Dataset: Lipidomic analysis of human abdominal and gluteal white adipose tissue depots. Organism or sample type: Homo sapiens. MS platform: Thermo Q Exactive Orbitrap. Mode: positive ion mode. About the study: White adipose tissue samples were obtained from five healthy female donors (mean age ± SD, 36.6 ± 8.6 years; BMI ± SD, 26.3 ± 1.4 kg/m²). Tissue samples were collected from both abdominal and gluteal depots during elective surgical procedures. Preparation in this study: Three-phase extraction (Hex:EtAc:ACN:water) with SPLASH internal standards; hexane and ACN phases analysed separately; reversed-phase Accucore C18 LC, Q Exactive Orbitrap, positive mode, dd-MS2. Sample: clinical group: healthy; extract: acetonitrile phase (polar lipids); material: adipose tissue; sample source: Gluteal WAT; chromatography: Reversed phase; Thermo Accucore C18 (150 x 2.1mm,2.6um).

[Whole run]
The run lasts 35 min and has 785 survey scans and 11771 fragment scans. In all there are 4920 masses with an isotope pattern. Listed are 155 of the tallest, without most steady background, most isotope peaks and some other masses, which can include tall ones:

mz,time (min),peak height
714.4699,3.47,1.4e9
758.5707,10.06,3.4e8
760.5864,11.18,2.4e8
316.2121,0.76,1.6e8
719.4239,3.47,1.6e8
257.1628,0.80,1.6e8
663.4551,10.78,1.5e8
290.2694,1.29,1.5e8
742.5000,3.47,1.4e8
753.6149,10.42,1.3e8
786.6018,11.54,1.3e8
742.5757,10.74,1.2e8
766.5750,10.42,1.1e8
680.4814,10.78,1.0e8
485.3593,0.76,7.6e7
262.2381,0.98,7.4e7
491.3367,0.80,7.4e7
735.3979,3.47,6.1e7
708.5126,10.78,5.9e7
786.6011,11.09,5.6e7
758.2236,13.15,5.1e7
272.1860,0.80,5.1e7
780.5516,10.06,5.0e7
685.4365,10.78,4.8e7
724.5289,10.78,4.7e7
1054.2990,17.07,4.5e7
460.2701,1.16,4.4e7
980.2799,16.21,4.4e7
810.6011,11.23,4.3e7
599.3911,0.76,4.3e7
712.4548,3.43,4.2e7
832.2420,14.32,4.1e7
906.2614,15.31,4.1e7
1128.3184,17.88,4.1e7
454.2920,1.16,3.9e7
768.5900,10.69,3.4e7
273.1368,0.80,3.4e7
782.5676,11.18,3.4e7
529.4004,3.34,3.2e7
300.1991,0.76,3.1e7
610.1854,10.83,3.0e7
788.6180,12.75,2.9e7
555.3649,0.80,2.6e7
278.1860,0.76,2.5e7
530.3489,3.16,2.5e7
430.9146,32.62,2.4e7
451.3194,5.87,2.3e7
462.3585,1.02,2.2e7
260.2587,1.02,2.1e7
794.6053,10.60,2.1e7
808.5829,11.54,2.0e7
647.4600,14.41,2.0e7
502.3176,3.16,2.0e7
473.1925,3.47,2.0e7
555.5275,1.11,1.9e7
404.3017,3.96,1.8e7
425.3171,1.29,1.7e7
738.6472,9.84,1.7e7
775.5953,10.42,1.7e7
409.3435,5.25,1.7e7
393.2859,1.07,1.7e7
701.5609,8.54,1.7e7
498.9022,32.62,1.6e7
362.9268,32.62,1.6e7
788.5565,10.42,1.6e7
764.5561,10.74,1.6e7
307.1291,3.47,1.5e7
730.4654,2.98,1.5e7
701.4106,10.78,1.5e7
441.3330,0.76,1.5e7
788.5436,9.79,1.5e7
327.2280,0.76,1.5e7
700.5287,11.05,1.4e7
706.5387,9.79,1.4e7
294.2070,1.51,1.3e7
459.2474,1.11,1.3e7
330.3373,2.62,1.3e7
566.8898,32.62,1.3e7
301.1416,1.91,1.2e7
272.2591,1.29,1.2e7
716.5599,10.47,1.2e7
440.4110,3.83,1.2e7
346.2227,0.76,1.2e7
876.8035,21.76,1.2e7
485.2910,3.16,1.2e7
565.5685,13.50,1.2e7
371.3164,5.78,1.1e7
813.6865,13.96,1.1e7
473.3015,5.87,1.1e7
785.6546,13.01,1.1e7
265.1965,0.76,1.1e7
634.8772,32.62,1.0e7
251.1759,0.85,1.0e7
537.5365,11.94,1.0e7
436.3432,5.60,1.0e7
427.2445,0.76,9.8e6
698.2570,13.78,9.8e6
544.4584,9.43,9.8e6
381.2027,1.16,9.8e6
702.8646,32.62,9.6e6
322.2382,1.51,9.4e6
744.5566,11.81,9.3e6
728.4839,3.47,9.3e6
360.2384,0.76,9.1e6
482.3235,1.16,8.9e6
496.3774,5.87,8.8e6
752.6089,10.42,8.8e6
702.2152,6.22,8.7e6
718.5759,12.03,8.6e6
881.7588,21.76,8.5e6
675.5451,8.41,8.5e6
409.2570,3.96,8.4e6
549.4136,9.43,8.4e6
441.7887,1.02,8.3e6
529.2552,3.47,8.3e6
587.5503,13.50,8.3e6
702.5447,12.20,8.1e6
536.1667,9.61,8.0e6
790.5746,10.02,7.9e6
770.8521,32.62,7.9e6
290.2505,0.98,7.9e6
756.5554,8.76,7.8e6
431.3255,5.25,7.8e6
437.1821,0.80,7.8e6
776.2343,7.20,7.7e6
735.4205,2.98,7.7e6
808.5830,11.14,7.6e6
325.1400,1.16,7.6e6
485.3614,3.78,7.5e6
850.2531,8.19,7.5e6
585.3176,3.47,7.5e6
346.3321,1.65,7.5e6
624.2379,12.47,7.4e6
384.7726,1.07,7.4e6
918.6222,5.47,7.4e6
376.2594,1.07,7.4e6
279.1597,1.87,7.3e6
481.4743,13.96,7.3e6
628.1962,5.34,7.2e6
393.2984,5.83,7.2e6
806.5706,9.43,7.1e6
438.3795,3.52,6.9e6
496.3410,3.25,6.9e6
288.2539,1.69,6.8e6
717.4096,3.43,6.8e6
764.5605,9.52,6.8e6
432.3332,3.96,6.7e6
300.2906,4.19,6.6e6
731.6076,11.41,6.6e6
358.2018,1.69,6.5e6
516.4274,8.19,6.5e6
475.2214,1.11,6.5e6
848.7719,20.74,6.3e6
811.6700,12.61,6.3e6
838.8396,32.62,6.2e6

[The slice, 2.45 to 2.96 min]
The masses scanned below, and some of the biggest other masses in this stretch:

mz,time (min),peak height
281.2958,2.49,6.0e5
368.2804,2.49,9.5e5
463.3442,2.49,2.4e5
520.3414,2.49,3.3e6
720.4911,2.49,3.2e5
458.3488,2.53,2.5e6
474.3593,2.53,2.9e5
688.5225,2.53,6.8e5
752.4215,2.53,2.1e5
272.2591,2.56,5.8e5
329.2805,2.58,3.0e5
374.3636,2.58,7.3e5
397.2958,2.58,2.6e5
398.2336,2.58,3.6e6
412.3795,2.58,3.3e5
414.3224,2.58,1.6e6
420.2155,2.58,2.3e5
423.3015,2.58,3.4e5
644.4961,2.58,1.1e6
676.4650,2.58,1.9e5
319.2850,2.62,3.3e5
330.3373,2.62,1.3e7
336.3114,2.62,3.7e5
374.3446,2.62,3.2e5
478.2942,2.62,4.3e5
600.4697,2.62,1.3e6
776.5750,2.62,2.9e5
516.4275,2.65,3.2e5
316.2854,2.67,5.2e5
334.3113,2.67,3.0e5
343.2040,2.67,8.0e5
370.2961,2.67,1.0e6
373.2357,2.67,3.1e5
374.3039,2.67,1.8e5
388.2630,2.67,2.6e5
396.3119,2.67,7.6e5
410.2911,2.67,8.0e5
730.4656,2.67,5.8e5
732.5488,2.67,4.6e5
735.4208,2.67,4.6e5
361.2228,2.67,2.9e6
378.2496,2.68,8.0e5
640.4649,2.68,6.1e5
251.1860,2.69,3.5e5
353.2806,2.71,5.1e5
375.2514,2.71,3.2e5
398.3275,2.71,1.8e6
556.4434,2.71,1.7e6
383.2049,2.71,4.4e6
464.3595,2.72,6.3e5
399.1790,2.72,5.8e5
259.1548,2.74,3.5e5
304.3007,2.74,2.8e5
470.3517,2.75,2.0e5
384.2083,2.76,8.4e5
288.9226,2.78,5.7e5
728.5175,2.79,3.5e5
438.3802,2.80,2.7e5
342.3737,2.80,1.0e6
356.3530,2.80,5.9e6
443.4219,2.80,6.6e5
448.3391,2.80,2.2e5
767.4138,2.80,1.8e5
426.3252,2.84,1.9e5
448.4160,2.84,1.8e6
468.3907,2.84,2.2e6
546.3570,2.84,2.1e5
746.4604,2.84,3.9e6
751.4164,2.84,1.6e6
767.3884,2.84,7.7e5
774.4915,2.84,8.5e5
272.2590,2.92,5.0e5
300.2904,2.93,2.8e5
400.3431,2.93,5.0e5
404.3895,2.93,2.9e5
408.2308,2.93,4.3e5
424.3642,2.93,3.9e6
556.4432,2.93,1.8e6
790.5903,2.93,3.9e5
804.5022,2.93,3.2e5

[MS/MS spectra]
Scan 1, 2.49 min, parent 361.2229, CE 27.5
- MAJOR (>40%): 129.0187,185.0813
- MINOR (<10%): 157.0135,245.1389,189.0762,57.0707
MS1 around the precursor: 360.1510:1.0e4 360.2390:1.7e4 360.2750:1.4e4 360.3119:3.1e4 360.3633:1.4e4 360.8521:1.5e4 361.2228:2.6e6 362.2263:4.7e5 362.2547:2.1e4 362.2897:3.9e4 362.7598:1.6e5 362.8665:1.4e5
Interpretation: Neutral formula C18H32O7 ([M+H]+); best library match Tributyl citrate, SMILES CCCCOC(=O)CC(O)(CC(=O)OCCCC)C(=O)OCCCC. No standard was run, so an isomer is possible.
Peaks:
185.0813 = C9H13O4+
157.0135 = C6H5O5+
129.0187 = C5H5O4+
57.0707 = C4H9+ (piece *CCCC)

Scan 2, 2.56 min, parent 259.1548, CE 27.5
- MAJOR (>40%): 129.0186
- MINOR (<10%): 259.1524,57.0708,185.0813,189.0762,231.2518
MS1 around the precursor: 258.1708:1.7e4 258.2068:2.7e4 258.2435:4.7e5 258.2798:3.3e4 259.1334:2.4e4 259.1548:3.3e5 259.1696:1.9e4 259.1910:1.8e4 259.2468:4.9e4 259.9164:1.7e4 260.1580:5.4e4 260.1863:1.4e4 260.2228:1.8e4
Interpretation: Ion C13H23O5+, likely [M+H]+ of C13H22O5; structure open. Class: Keto acids and derivatives.
Peaks:
259.1524 = C13H23O5+ (precursor)
129.0186 = C5H5O4+
57.0708 = C4H9+
Ranked candidates for C13H22O5 [M+H]+:
bis(2-methylpropyl) 3-oxopentanedioate, CC(C)COC(=O)CC(=O)CC(=O)OCC(C)C 0.09
dibutyl 3-oxopentanedioate, CCCCOC(=O)CC(=O)CC(=O)OCCCC 0.08
dibutyl 2-acetylpropanedioate, CCCCOC(=O)C(C(C)=O)C(=O)OCCCC 0.06
bis(2-methylpropyl) 2-acetylpropanedioate, CC(=O)C(C(=O)OCC(C)C)C(=O)OCC(C)C 0.05
something else 0.72

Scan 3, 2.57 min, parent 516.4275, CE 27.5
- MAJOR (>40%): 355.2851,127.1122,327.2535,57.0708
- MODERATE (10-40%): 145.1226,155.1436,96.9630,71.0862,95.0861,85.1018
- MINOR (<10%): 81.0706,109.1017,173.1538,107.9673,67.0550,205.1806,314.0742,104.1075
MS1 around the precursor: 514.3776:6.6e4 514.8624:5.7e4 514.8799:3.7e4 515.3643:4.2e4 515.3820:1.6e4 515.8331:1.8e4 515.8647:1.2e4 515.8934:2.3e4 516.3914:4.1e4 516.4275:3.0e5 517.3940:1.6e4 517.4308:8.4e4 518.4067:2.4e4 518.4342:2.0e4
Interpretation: Ion C29H58NO6+, likely [M+NH4]+ of C29H54O6; structure open. Class: Glycerolipids.
Peaks:
355.2851 = C21H39O4+
327.2535 = C19H35O4+
205.1806 = C11H25O3+
173.1538 = C10H21O2+
155.1436 = C10H19O+
145.1226 = C8H17O2+
127.1122 = C8H15O+
109.1017 = C8H13+
95.0861 = C7H11+
85.1018 = C6H13+
81.0706 = C6H9+
71.0862 = C5H11+
67.0550 = C5H7+
57.0708 = C4H9+

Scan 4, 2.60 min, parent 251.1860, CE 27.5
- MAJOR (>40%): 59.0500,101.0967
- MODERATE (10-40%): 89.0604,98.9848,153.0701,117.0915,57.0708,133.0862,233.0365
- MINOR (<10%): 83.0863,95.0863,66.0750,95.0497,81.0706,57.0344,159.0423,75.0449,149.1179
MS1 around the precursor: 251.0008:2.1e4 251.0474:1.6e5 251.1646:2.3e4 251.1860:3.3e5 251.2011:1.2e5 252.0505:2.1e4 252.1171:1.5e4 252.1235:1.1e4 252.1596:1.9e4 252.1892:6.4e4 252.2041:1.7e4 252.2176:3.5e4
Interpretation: Ion C12H27O5+, likely [M+H]+ of C12H26O5; structure open.
Peaks:
149.1179 = C7H17O3+
133.0862 = C6H13O3+
117.0915 = C6H13O2+
101.0967 = C6H13O+
95.0863 = C7H11+
95.0497 = C6H7O+
89.0604 = C4H9O2+
83.0863 = C6H11+
81.0706 = C6H9+
75.0449 = C3H7O2+
59.0500 = C3H7O+
57.0708 = C4H9+
57.0344 = C3H5O+

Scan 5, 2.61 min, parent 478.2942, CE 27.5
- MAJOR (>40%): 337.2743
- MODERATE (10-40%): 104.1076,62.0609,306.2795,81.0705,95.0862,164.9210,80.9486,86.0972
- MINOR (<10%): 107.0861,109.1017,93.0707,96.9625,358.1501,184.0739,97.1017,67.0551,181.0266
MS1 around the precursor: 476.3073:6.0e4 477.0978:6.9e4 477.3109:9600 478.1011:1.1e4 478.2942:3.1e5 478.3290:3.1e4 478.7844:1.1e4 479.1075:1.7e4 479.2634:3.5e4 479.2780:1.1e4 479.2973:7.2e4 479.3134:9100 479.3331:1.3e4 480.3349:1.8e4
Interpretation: The ion is C23H45NO7P+. Class: Glycerophospholipids.
Peaks:
337.2743 = C21H37O3+
306.2795 = C20H36NO+
184.0739 = C5H15NO4P+
181.0266 = C5H10O5P+
109.1017 = C8H13+
107.0861 = C8H11+
104.1076 = C5H14NO+
97.1017 = C7H13+
95.0862 = C7H11+
93.0707 = C7H9+
86.0972 = C5H12N+
81.0705 = C6H9+
67.0551 = C5H7+
62.0609 = C2H8NO+

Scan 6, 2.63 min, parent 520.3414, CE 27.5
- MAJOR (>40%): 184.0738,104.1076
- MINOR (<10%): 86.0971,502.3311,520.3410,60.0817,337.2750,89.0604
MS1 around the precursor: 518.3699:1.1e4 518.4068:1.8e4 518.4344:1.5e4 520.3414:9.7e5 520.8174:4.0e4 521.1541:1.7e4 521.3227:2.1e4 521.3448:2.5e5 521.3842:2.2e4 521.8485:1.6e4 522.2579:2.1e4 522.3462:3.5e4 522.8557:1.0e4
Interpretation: [M+H]+ of LPC 18:2, C26H50NO7P (rule-based lipid annotation).
Peaks:
520.3410 = C26H51NO7P+ (precursor)
502.3311 = C26H49NO6P+
184.0738 = C5H15NO4P+
104.1076 = C5H14NO+
86.0971 = C5H12N+

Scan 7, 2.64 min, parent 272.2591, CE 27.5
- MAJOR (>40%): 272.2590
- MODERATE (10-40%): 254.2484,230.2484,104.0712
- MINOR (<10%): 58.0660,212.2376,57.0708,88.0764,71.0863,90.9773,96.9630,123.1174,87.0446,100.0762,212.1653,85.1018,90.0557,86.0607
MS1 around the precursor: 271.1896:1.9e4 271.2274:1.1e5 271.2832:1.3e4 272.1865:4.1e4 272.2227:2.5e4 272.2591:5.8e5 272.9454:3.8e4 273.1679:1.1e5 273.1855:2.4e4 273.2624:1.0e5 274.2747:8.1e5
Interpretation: The ion is C16H34NO2+.
Peaks:
272.2590 = C16H34NO2+ (precursor)
254.2484 = C16H32NO+
230.2484 = C14H32NO+
212.2376 = C14H30N+
123.1174 = C9H15+
104.0712 = C4H10NO2+
100.0762 = C5H10NO+
90.0557 = C3H8NO2+
88.0764 = C4H10NO+
87.0446 = C4H7O2+
85.1018 = C6H13+
71.0863 = C5H11+
58.0660 = C3H8N+
57.0708 = C4H9+
Ranked candidates for C16H33NO2 [M+H]+:
N-dodecyl-N-(2-hydroxyethyl)acetamide, CCCCCCCCCCCCN(CCO)C(C)=O 0.07
2-(Dodecyldimethylammonio)acetate, CCCCCCCCCCCC[N+](C)(C)CC(=O)[O-] 0.06
something else 0.87

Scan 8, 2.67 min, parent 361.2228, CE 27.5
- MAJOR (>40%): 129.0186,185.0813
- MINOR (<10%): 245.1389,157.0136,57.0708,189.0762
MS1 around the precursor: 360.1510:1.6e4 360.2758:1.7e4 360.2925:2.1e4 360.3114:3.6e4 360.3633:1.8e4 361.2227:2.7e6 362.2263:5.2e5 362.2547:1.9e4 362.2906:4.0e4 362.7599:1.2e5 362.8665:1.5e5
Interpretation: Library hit: Tributyl citrate; C18H32O7; [M+H]+; CCCCOC(=O)CC(O)(CC(=O)OCCCC)C(=O)OCCCC. Regioisomers cannot be ruled out by MS2. Compound class: Organic acids and derivatives > Carboxylic acids and derivatives.
Peaks:
185.0813 = C9H13O4+
157.0136 = C6H5O5+
129.0186 = C5H5O4+
57.0708 = C4H9+ (piece *CCCC)

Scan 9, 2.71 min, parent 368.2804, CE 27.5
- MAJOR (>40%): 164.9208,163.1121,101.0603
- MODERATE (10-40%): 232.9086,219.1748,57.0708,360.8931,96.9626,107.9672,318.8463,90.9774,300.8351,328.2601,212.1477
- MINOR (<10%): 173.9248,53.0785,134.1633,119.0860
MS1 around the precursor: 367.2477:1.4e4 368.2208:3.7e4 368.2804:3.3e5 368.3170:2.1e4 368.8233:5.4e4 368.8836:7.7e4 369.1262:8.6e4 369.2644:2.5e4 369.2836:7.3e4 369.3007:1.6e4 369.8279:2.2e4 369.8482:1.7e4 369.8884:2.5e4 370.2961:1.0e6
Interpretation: Ion C21H38NO4+, likely [M+NH4]+ of C21H34O4; structure open. Much of the strong signal is not assigned to this ion.

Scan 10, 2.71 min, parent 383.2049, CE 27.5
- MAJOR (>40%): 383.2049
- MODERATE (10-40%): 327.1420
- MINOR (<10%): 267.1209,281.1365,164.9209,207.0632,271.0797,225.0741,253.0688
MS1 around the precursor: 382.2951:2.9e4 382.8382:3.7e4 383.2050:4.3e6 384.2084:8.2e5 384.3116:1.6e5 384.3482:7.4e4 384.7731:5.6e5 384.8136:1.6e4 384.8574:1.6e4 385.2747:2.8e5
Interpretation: Likely Tributyl citrate, CCCCOC(=O)CC(O)(CC(=O)OCCCC)C(=O)OCCCC (C18H32O7, [M+Na]+). Class: Carboxylic acids and derivatives.
Peaks:
383.2049 = C18H32NaO7+ (precursor)
327.1420 = C14H24NaO7+
281.1365 = C13H22NaO5+
271.0797 = C10H16NaO7+
267.1209 = C12H20NaO5+
225.0741 = C9H14NaO5+
207.0632 = C9H12NaO4+
Ranked candidates for C18H32O7 [M+Na]+:
Tributyl citrate, CCCCOC(=O)CC(O)(CC(=O)OCCCC)C(=O)OCCCC 0.88
tris(2-methylpropyl) 2-hydroxypropane-1,2,3-tricarboxylate, CC(C)COC(=O)CC(O)(CC(=O)OCC(C)C)C(=O)OCC(C)C 0.06
something else 0.06

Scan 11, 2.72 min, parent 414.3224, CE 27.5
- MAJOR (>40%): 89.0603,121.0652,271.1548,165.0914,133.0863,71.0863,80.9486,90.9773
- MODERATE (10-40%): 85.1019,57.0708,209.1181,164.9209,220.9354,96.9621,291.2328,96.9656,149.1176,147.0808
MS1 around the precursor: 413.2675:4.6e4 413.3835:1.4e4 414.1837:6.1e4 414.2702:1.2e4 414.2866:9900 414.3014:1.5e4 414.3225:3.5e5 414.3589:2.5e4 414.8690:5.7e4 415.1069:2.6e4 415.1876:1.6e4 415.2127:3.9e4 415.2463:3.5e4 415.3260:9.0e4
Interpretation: [M+NH4]+ of C23H40O5; a weak lead is nonoxynol 4, CCCCCCCCCc1ccc(OCCOCCOCCOCCO)cc1 or something close to it.
Peaks:
271.1548 = C14H23O5+
209.1181 = C12H17O3+
165.0914 = C10H13O2+
149.1176 = C7H17O3+
147.0808 = C10H11O+
121.0652 = C8H9O+
85.1019 = C6H13+
71.0863 = C5H11+
57.0708 = C4H9+

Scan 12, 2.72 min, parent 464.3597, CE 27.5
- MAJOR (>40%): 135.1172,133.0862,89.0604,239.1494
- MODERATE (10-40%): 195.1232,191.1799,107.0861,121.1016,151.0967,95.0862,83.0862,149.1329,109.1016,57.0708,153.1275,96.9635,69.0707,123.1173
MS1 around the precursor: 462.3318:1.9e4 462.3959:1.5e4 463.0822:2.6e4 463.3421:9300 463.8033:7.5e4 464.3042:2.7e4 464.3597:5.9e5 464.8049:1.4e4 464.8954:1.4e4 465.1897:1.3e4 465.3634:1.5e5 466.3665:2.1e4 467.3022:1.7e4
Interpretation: Best ion formula, uncertain: C24H50NO7+. This spectrum alone may not be enough to confirm it.
Peaks:
239.1494 = C10H23O6+
195.1232 = C8H19O5+
191.1799 = C14H23+
153.1275 = C10H17O+
151.0967 = C6H15O4+
149.1329 = C11H17+
135.1172 = C10H15+
123.1173 = C9H15+
121.1016 = C9H13+
109.1016 = C8H13+
107.0861 = C8H11+
95.0862 = C7H11+
83.0862 = C6H11+
69.0707 = C5H9+
57.0708 = C4H9+
Ranked candidates for C24H46O7 [M+NH4]+:
Tetraethylene glycol di(2-ethylhexanoate), CCCCC(CC)C(=O)OCCOCCOCCOCCOC(=O)C(CC)CCCC 0.48
2-[2-[2-(2-octanoyloxyethoxy)ethoxy]ethoxy]ethyl octanoate, CCCCCCCC(=O)OCCOCCOCCOCCOC(=O)CCCCCCC 0.03
something else 0.49

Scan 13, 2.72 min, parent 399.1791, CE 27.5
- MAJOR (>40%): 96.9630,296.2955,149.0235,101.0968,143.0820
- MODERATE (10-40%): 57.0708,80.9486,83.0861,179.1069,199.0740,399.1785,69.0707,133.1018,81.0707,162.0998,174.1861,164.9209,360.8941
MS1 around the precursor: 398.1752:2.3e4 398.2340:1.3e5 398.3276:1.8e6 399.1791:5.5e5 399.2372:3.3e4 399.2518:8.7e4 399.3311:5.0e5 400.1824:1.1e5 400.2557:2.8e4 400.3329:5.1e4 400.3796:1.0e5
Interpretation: The ion is C18H32KO7+. Another ion of the same compound would help confirm this. Much of the strong signal is not assigned to this ion. The spectrum may be mixed.

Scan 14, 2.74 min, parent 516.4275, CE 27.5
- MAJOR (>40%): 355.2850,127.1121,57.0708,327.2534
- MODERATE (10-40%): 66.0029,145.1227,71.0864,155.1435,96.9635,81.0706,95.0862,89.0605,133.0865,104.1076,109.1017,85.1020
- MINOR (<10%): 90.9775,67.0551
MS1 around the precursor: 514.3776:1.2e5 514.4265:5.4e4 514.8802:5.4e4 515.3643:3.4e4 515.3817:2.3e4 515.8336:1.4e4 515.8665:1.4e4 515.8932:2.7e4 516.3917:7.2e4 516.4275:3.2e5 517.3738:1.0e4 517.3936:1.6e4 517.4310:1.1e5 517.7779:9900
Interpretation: Ion C29H58NO6+, likely [M+NH4]+ of C29H54O6; structure open. Class: Glycerolipids.
Peaks:
355.2850 = C21H39O4+
327.2534 = C19H35O4+
155.1435 = C10H19O+
145.1227 = C8H17O2+
127.1121 = C8H15O+
109.1017 = C8H13+
95.0862 = C7H11+
85.1020 = C6H13+
81.0706 = C6H9+
71.0864 = C5H11+
67.0551 = C5H7+
57.0708 = C4H9+

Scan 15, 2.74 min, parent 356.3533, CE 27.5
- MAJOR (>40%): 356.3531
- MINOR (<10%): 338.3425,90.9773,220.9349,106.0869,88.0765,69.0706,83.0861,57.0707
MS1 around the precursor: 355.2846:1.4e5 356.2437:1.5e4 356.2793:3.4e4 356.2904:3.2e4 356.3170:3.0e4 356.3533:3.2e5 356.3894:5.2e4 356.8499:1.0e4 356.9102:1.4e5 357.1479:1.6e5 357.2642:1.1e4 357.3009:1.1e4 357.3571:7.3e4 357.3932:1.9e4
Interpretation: Best ion formula, uncertain: C22H46NO2+.
Peaks:
356.3531 = C22H46NO2+ (precursor)
338.3425 = C22H44NO+
106.0869 = C4H12NO2+
88.0765 = C4H10NO+
83.0861 = C6H11+
69.0706 = C5H9+
57.0707 = C4H9+

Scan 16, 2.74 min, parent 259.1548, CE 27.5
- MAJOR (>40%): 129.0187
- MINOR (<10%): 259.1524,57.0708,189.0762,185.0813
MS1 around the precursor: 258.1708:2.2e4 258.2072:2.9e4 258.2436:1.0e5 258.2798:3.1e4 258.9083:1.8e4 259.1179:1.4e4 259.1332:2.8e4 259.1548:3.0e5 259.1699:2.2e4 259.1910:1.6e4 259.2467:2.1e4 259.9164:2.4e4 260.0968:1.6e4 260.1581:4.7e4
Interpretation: Ion C13H23O5+, likely [M+H]+ of C13H22O5; structure open. Class: Keto acids and derivatives.
Peaks:
259.1524 = C13H23O5+ (precursor)
189.0762 = C8H13O5+
185.0813 = C9H13O4+
129.0187 = C5H5O4+
57.0708 = C4H9+
Ranked candidates for C13H22O5 [M+H]+:
bis(2-methylpropyl) 3-oxopentanedioate, CC(C)COC(=O)CC(=O)CC(=O)OCC(C)C 0.09
dibutyl 3-oxopentanedioate, CCCCOC(=O)CC(=O)CC(=O)OCCCC 0.08
dibutyl 2-acetylpropanedioate, CCCCOC(=O)C(C(C)=O)C(=O)OCCCC 0.06
bis(2-methylpropyl) 2-acetylpropanedioate, CC(=O)C(C(=O)OCC(C)C)C(=O)OCC(C)C 0.05
something else 0.72

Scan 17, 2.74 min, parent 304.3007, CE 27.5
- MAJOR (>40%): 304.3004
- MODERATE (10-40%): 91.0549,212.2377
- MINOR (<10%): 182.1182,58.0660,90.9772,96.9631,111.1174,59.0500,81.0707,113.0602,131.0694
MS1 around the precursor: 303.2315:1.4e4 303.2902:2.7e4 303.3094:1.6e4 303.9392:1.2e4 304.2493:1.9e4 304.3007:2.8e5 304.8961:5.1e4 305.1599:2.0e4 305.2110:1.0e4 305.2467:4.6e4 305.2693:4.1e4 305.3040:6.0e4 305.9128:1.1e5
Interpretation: [M]+ of C21H38N: Benzododecinium, CCCCCCCCCCCC[N+](C)(C)Cc1ccccc1, or an isomer much like it. Class: Benzene and substituted derivatives.
Peaks:
304.3004 = C21H38N+ (precursor)
212.2377 = C14H30N+
111.1174 = C8H15+
91.0549 = C7H7+
81.0707 = C6H9+
58.0660 = C3H8N+

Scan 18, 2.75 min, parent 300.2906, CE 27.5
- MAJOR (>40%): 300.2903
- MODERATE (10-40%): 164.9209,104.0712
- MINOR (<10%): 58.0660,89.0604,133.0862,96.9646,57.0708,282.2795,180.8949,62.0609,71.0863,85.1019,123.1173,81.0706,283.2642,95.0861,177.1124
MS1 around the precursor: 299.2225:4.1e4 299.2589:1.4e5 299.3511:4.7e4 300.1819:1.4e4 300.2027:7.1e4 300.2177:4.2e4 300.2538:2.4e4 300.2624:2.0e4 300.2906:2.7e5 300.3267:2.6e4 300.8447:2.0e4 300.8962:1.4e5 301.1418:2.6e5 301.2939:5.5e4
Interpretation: The ion is C18H38NO2+.

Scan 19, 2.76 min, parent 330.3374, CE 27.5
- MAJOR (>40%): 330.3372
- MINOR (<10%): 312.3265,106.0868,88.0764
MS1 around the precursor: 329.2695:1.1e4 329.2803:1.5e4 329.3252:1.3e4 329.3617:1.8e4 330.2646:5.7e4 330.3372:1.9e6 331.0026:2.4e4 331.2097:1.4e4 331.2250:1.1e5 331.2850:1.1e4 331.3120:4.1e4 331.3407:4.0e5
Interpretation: The ion is C20H44NO2+.
Peaks:
330.3372 = C20H44NO2+ (precursor)
312.3265 = C20H42NO+

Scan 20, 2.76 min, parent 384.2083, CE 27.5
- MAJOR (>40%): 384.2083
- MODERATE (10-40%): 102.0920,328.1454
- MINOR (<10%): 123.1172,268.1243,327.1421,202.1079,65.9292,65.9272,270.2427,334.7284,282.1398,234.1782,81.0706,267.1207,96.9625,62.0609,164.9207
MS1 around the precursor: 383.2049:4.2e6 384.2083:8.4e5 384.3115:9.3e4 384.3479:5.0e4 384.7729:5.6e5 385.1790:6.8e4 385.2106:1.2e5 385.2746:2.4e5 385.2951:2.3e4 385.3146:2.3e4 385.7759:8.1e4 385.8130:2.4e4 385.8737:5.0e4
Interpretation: The ion is C18H32NaO7+. What was isolated is the M+1 isotope of that ion.

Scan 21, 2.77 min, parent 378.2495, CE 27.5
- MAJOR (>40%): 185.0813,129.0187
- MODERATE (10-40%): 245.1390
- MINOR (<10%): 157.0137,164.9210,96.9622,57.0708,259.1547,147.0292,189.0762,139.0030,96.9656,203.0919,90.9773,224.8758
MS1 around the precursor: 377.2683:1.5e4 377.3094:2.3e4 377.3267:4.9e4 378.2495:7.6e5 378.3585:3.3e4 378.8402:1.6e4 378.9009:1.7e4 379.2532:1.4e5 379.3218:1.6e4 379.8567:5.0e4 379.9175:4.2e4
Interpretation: Likely Tributyl citrate, CCCCOC(=O)CC(O)(CC(=O)OCCCC)C(=O)OCCCC (C18H32O7, [M+NH4]+). Class: Carboxylic acids and derivatives.
Peaks:
259.1547 = C13H23O5+
245.1390 = C12H21O5+ (piece *C(O)(CC(=O)OCCCC)C(=O)OCCCC)
185.0813 = C9H13O4+
157.0137 = C6H5O5+
129.0187 = C5H5O4+
57.0708 = C4H9+ (piece *CCCC)
Ranked candidates for C18H32O7 [M+NH4]+:
Tributyl citrate, CCCCOC(=O)CC(O)(CC(=O)OCCCC)C(=O)OCCCC 0.72
tris(2-methylpropyl) 2-hydroxypropane-1,2,3-tricarboxylate, CC(C)COC(=O)CC(O)(CC(=O)OCC(C)C)C(=O)OCC(C)C 0.05
dibutyl 2-(1-butylperoxyethenyl)-2-hydroxybutanedioate, C=C(OOCCCC)C(O)(CC(=O)OCCCC)C(=O)OCCCC 0.03
something else 0.20

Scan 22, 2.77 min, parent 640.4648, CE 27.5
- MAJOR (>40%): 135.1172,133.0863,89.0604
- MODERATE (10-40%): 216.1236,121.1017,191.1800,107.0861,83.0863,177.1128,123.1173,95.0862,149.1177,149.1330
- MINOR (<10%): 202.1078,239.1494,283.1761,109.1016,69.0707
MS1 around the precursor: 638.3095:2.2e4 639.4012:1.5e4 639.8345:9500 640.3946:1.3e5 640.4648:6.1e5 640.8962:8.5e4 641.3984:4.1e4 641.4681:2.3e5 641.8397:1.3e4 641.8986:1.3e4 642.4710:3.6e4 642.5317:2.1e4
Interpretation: Best ion formula, uncertain: C32H66NO11+. This spectrum alone may not be enough to confirm it.
Peaks:
283.1761 = C12H27O7+
239.1494 = C10H23O6+
216.1236 = C10H18NO4+
202.1078 = C9H16NO4+
191.1800 = C14H23+
177.1128 = C8H17O4+
149.1330 = C11H17+
149.1177 = C7H17O3+
135.1172 = C10H15+
133.0863 = C6H13O3+
123.1173 = C9H15+
121.1017 = C9H13+
109.1016 = C8H13+
107.0861 = C8H11+
95.0862 = C7H11+
89.0604 = C4H9O2+
83.0863 = C6H11+
69.0707 = C5H9+

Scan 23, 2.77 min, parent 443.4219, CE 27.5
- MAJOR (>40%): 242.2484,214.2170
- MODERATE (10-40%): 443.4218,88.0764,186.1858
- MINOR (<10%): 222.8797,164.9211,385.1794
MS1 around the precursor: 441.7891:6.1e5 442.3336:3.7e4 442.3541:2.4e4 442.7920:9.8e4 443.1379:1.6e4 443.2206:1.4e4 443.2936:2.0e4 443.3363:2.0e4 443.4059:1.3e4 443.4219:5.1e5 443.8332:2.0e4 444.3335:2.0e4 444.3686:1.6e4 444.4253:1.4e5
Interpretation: Level 4: C26H54N2O3 | [M+H]+.
Peaks:
443.4218 = C26H55N2O3+ (precursor)
242.2484 = C15H32NO+
214.2170 = C13H28NO+
186.1858 = C11H24NO+
88.0764 = C4H10NO+

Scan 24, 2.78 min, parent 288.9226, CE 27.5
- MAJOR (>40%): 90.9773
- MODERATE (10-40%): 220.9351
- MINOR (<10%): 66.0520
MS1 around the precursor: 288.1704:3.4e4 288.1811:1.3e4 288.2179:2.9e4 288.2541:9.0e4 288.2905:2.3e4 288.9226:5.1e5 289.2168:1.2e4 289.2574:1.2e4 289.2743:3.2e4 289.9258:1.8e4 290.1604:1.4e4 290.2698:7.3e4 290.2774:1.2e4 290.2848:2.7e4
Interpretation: Reads as inorganic or metal-containing ion.

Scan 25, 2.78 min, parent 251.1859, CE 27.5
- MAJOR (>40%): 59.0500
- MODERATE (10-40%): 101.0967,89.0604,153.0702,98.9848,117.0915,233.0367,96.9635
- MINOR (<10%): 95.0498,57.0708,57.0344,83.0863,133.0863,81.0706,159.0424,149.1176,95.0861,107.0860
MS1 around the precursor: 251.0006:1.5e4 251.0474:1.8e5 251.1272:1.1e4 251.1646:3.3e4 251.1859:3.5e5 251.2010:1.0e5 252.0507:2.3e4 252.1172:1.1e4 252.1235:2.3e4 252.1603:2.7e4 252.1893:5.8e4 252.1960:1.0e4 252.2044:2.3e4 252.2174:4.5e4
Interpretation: Ion C12H27O5+, likely [M+H]+ of C12H26O5; structure open.
Peaks:
149.1176 = C7H17O3+
133.0863 = C6H13O3+
117.0915 = C6H13O2+
107.0860 = C8H11+
101.0967 = C6H13O+
95.0861 = C7H11+
95.0498 = C6H7O+
89.0604 = C4H9O2+
83.0863 = C6H11+
81.0706 = C6H9+
59.0500 = C3H7O+
57.0708 = C4H9+
57.0344 = C3H5O+

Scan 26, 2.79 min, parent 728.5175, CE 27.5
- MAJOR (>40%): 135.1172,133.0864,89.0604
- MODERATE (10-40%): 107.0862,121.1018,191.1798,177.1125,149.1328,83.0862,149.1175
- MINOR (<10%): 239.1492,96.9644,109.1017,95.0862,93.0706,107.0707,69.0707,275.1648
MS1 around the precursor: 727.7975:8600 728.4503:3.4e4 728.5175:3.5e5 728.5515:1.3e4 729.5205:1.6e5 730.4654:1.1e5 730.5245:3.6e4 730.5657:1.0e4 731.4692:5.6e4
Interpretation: Best ion formula, uncertain: C36H74NO13+. This spectrum alone may not be enough to confirm it.
Peaks:
275.1648 = C17H23O3+
239.1492 = C10H23O6+
191.1798 = C14H23+
177.1125 = C8H17O4+
149.1328 = C11H17+
149.1175 = C7H17O3+
135.1172 = C10H15+
133.0864 = C6H13O3+
121.1018 = C9H13+
109.1017 = C8H13+
107.0862 = C8H11+
107.0707 = C4H11O3+
95.0862 = C7H11+
93.0706 = C7H9+
89.0604 = C4H9O2+
83.0862 = C6H11+
69.0707 = C5H9+
Ranked candidates for C36H70O13 [M+NH4]+:
CCCCCCCCCC(=O)OCCOCCOCCOCCOCCOCCOCCOCCOCCOCCOC(=O)CCCCC 0.12
CCCCC(CC)C(=O)OCCOCCOCCOCCOCCOCCOCCOCCOCCOCCOC(=O)C(CC)CCCC 0.08
CCCCCCCC(=O)OCCOCCOCCOCCOCCOCCOCCOCCOCCOCCOC(=O)C(CC)CCCC 0.04
something else 0.76

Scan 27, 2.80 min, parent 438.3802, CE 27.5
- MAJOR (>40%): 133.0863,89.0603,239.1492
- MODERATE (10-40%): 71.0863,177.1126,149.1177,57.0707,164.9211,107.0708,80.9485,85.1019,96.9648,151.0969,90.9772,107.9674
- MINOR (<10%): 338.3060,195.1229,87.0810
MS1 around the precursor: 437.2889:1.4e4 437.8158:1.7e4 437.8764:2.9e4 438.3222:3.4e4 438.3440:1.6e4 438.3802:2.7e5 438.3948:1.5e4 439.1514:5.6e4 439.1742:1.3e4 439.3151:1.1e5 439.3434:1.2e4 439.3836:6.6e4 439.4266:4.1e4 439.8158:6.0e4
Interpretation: Ion C23H52NO6+, likely [M+NH4]+ of C23H48O6; structure open. Class: Organooxygen compounds.
Peaks:
338.3060 = C21H40NO2+
239.1492 = C10H23O6+
195.1229 = C8H19O5+
151.0969 = C6H15O4+
149.1177 = C7H17O3+
107.0708 = C4H11O3+
87.0810 = C5H11O+
85.1019 = C6H13+
71.0863 = C5H11+
57.0707 = C4H9+

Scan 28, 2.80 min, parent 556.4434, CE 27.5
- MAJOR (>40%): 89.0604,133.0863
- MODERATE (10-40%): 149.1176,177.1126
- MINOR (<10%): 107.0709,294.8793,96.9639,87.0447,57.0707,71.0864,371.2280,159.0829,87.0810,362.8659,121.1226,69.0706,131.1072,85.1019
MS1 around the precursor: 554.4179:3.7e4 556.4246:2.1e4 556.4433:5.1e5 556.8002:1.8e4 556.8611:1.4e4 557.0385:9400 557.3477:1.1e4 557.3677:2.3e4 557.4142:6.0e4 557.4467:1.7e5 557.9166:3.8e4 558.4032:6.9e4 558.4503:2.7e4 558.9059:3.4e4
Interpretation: [M+NH4]+ of C28H58O9; a weak lead is Octaethylene glycol monododecyl ether, CCCCCCCCCCCCOCCOCCOCCOCCOCCOCCOCCOCCO or something close to it.
Peaks:
371.2280 = C16H35O9+
177.1126 = C8H17O4+
149.1176 = C7H17O3+
133.0863 = C6H13O3+
107.0709 = C4H11O3+
89.0604 = C4H9O2+
87.0447 = C4H7O2+
71.0864 = C5H11+
57.0707 = C4H9+

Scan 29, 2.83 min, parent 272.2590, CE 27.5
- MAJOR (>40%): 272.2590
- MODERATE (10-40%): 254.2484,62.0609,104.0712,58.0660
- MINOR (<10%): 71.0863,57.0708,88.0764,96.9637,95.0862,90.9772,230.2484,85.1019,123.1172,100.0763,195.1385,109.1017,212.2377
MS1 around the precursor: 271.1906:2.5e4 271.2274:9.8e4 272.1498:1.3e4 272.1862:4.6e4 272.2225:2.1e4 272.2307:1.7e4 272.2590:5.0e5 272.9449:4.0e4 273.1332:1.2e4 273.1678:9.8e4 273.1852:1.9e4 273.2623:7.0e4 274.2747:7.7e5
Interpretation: Lipid: NAE 14:0 (C16H33NO2, [M+H]+). The spectrum gives chain length, not branching or attachment site.
Peaks:
272.2590 = C16H34NO2+ (precursor)
254.2484 = C16H32NO+
230.2484 = C14H32NO+
212.2377 = C14H30N+
123.1172 = C9H15+
109.1017 = C8H13+
104.0712 = C4H10NO2+
100.0763 = C5H10NO+
95.0862 = C7H11+
88.0764 = C4H10NO+
85.1019 = C6H13+
71.0863 = C5H11+
62.0609 = C2H8NO+
58.0660 = C3H8N+
57.0708 = C4H9+

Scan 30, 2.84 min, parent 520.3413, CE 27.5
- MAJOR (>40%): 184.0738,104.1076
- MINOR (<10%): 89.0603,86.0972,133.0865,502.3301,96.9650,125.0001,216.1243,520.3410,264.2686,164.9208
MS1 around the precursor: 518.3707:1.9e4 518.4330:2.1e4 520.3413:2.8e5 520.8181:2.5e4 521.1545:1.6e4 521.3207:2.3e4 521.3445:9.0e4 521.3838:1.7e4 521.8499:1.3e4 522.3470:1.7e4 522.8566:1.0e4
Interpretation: Lipid: LPC 18:2 (C26H50NO7P, [M+H]+). The chain is known only by its carbons and double bonds.
Peaks:
520.3410 = C26H51NO7P+ (precursor)
184.0738 = C5H15NO4P+
104.1076 = C5H14NO+
86.0972 = C5H12N+

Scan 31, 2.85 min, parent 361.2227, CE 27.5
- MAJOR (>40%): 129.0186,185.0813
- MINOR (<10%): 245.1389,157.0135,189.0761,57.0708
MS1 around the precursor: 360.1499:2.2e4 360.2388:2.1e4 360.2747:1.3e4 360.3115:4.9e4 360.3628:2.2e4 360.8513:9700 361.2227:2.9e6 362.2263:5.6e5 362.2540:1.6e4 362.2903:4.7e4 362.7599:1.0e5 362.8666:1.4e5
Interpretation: Level 2: Tributyl citrate | C18H32O7 | [M+H]+ | CCCCOC(=O)CC(O)(CC(=O)OCCCC)C(=O)OCCCC Stereochemistry is not determined. (Carboxylic acids and derivatives).
Peaks:
185.0813 = C9H13O4+
157.0135 = C6H5O5+
129.0186 = C5H5O4+
57.0708 = C4H9+ (piece *CCCC)

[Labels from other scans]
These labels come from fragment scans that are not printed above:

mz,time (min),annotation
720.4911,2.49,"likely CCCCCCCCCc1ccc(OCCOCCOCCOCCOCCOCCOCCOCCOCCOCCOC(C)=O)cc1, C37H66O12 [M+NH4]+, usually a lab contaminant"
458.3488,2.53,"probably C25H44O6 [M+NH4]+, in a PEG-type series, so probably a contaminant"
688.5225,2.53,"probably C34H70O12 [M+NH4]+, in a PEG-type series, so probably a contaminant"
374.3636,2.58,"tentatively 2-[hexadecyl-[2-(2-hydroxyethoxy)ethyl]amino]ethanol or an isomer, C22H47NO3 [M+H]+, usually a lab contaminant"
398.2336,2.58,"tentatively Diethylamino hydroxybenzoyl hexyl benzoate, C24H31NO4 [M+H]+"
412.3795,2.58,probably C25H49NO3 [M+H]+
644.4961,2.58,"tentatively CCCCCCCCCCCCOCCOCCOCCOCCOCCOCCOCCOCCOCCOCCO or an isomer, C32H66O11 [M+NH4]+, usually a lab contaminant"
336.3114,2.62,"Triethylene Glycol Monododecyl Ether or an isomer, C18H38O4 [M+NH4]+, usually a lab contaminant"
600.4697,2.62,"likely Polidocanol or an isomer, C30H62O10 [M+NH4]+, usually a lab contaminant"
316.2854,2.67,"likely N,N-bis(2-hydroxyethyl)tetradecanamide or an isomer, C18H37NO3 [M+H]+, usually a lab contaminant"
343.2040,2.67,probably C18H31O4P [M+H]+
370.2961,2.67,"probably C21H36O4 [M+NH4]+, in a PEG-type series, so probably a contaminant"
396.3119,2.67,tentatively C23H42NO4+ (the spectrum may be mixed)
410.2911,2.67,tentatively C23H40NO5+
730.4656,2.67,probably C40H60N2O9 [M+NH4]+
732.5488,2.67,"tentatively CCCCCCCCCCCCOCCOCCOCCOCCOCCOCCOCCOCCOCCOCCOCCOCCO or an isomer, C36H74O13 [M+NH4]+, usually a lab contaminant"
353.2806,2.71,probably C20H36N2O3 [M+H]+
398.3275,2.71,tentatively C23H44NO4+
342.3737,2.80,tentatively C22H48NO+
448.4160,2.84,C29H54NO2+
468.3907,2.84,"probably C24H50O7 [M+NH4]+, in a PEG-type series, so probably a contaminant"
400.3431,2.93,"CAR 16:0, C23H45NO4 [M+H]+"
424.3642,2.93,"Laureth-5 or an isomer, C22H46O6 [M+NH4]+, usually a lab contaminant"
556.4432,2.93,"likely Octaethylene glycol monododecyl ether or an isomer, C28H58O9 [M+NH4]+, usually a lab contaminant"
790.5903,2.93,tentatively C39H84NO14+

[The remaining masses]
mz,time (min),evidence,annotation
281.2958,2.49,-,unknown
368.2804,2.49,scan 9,probably C21H34O4 [M+NH4]+ (the spectrum may be mixed)
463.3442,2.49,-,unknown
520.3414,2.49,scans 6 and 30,"LPC 18:2, C26H50NO7P [M+H]+"
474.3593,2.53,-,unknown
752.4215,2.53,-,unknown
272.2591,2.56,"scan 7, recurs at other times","C16H34NO2+ (perhaps background, or a peak's tail)"
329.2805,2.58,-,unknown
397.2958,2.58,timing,"probably [M+H]+ of the molecule that gives 414.3224 (tentatively nonoxynol 4 or an isomer), usually a lab contaminant"
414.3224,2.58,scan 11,"tentatively nonoxynol 4 or an isomer, C23H40O5 [M+NH4]+, usually a lab contaminant"
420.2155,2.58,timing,probably [M+Na]+ of the molecule that gives 398.2336 (tentatively Diethylamino hydroxybenzoyl hexyl benzoate)
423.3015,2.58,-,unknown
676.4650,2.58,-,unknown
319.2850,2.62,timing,"probably [M+H]+ of the molecule that gives 336.3114 (Triethylene Glycol Monododecyl Ether or an isomer), usually a lab contaminant"
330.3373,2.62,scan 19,C20H44NO2+
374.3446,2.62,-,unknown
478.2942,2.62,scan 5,C23H45NO7P+
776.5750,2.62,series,"probably a PEG-type polymer or detergent, one of a series with steps of C2H4O"
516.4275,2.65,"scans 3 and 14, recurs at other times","probably C29H54O6 [M+NH4]+ (perhaps background, or a peak's tail)"
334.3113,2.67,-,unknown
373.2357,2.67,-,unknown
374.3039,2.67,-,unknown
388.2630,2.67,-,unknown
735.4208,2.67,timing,probably [M+Na]+ of the molecule that gives 730.4656 (C40H60N2O9)
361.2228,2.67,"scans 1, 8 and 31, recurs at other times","putatively Tributyl citrate, C18H32O7 [M+H]+, usually a lab contaminant (perhaps background, or a peak's tail)"
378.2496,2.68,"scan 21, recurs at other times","likely Tributyl citrate, C18H32O7 [M+NH4]+, usually a lab contaminant (perhaps background, or a peak's tail)"
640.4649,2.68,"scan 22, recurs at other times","tentatively C32H66NO11+ (perhaps background, or a peak's tail)"
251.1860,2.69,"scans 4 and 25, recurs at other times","probably C12H26O5 [M+H]+ (perhaps background, or a peak's tail)"
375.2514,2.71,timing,"probably [M+Na]+ of the molecule that gives 370.2961 (C21H36O4), in a PEG-type series, so probably a contaminant"
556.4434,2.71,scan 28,"tentatively Octaethylene glycol monododecyl ether or an isomer, C28H58O9 [M+NH4]+, usually a lab contaminant"
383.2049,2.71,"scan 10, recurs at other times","likely Tributyl citrate, C18H32O7 [M+Na]+, usually a lab contaminant (perhaps background, or a peak's tail)"
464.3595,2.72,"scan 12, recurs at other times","tentatively C24H50NO7+ (perhaps background, or a peak's tail)"
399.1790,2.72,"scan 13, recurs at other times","probably C18H32KO7+ (the spectrum may be mixed) (perhaps background, or a peak's tail)"
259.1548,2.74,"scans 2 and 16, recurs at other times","probably C13H22O5 [M+H]+ (perhaps background, or a peak's tail)"
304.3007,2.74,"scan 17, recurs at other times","Benzododecinium or an isomer, C21H38N [M]+, usually a lab contaminant (perhaps background, or a peak's tail)"
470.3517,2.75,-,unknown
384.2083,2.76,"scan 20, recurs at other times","perhaps an isotope peak of C18H32NaO7+ (perhaps background, or a peak's tail)"
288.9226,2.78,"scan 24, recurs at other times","probably an inorganic or metal-containing ion (perhaps background, or a peak's tail)"
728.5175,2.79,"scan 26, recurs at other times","tentatively C36H74NO13+ (perhaps background, or a peak's tail)"
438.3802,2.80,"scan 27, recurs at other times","probably C23H48O6 [M+NH4]+ (perhaps background, or a peak's tail)"
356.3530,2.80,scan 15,tentatively C22H46NO2+
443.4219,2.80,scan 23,probably C26H54N2O3 [M+H]+
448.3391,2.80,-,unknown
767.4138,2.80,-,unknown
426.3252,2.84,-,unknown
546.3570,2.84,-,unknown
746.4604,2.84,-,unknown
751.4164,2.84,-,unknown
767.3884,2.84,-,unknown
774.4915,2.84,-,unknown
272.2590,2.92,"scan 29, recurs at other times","NAE 14:0, C16H33NO2 [M+H]+ (perhaps background, or a peak's tail)"
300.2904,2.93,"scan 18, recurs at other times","probably C18H38NO2+ (perhaps background, or a peak's tail)"
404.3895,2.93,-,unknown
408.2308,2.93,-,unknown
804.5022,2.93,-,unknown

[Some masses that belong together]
- At 2.58 min, 2 masses probably come from one molecule, tentatively nonoxynol 4 or an isomer (C23H40O5), usually a lab contaminant: 414.3224 [M+NH4]+ and 397.2958 [M+H]+.
- At 2.58 min, 2 masses probably come from one molecule, tentatively Diethylamino hydroxybenzoyl hexyl benzoate (C24H31NO4): 398.2336 [M+H]+ and 420.2155 [M+Na]+.
- At 2.62 min, 2 masses probably come from one molecule, Triethylene Glycol Monododecyl Ether or an isomer (C18H38O4), usually a lab contaminant: 336.3114 [M+NH4]+ and 319.2850 [M+H]+.
- At 2.67 min, 2 masses probably come from one molecule, C21H36O4, in a PEG-type series, so probably a contaminant: 370.2961 [M+NH4]+ and 375.2514 [M+Na]+.
- At 2.67 min, 2 masses probably come from one molecule, C40H60N2O9: 730.4656 [M+NH4]+ and 735.4208 [M+Na]+.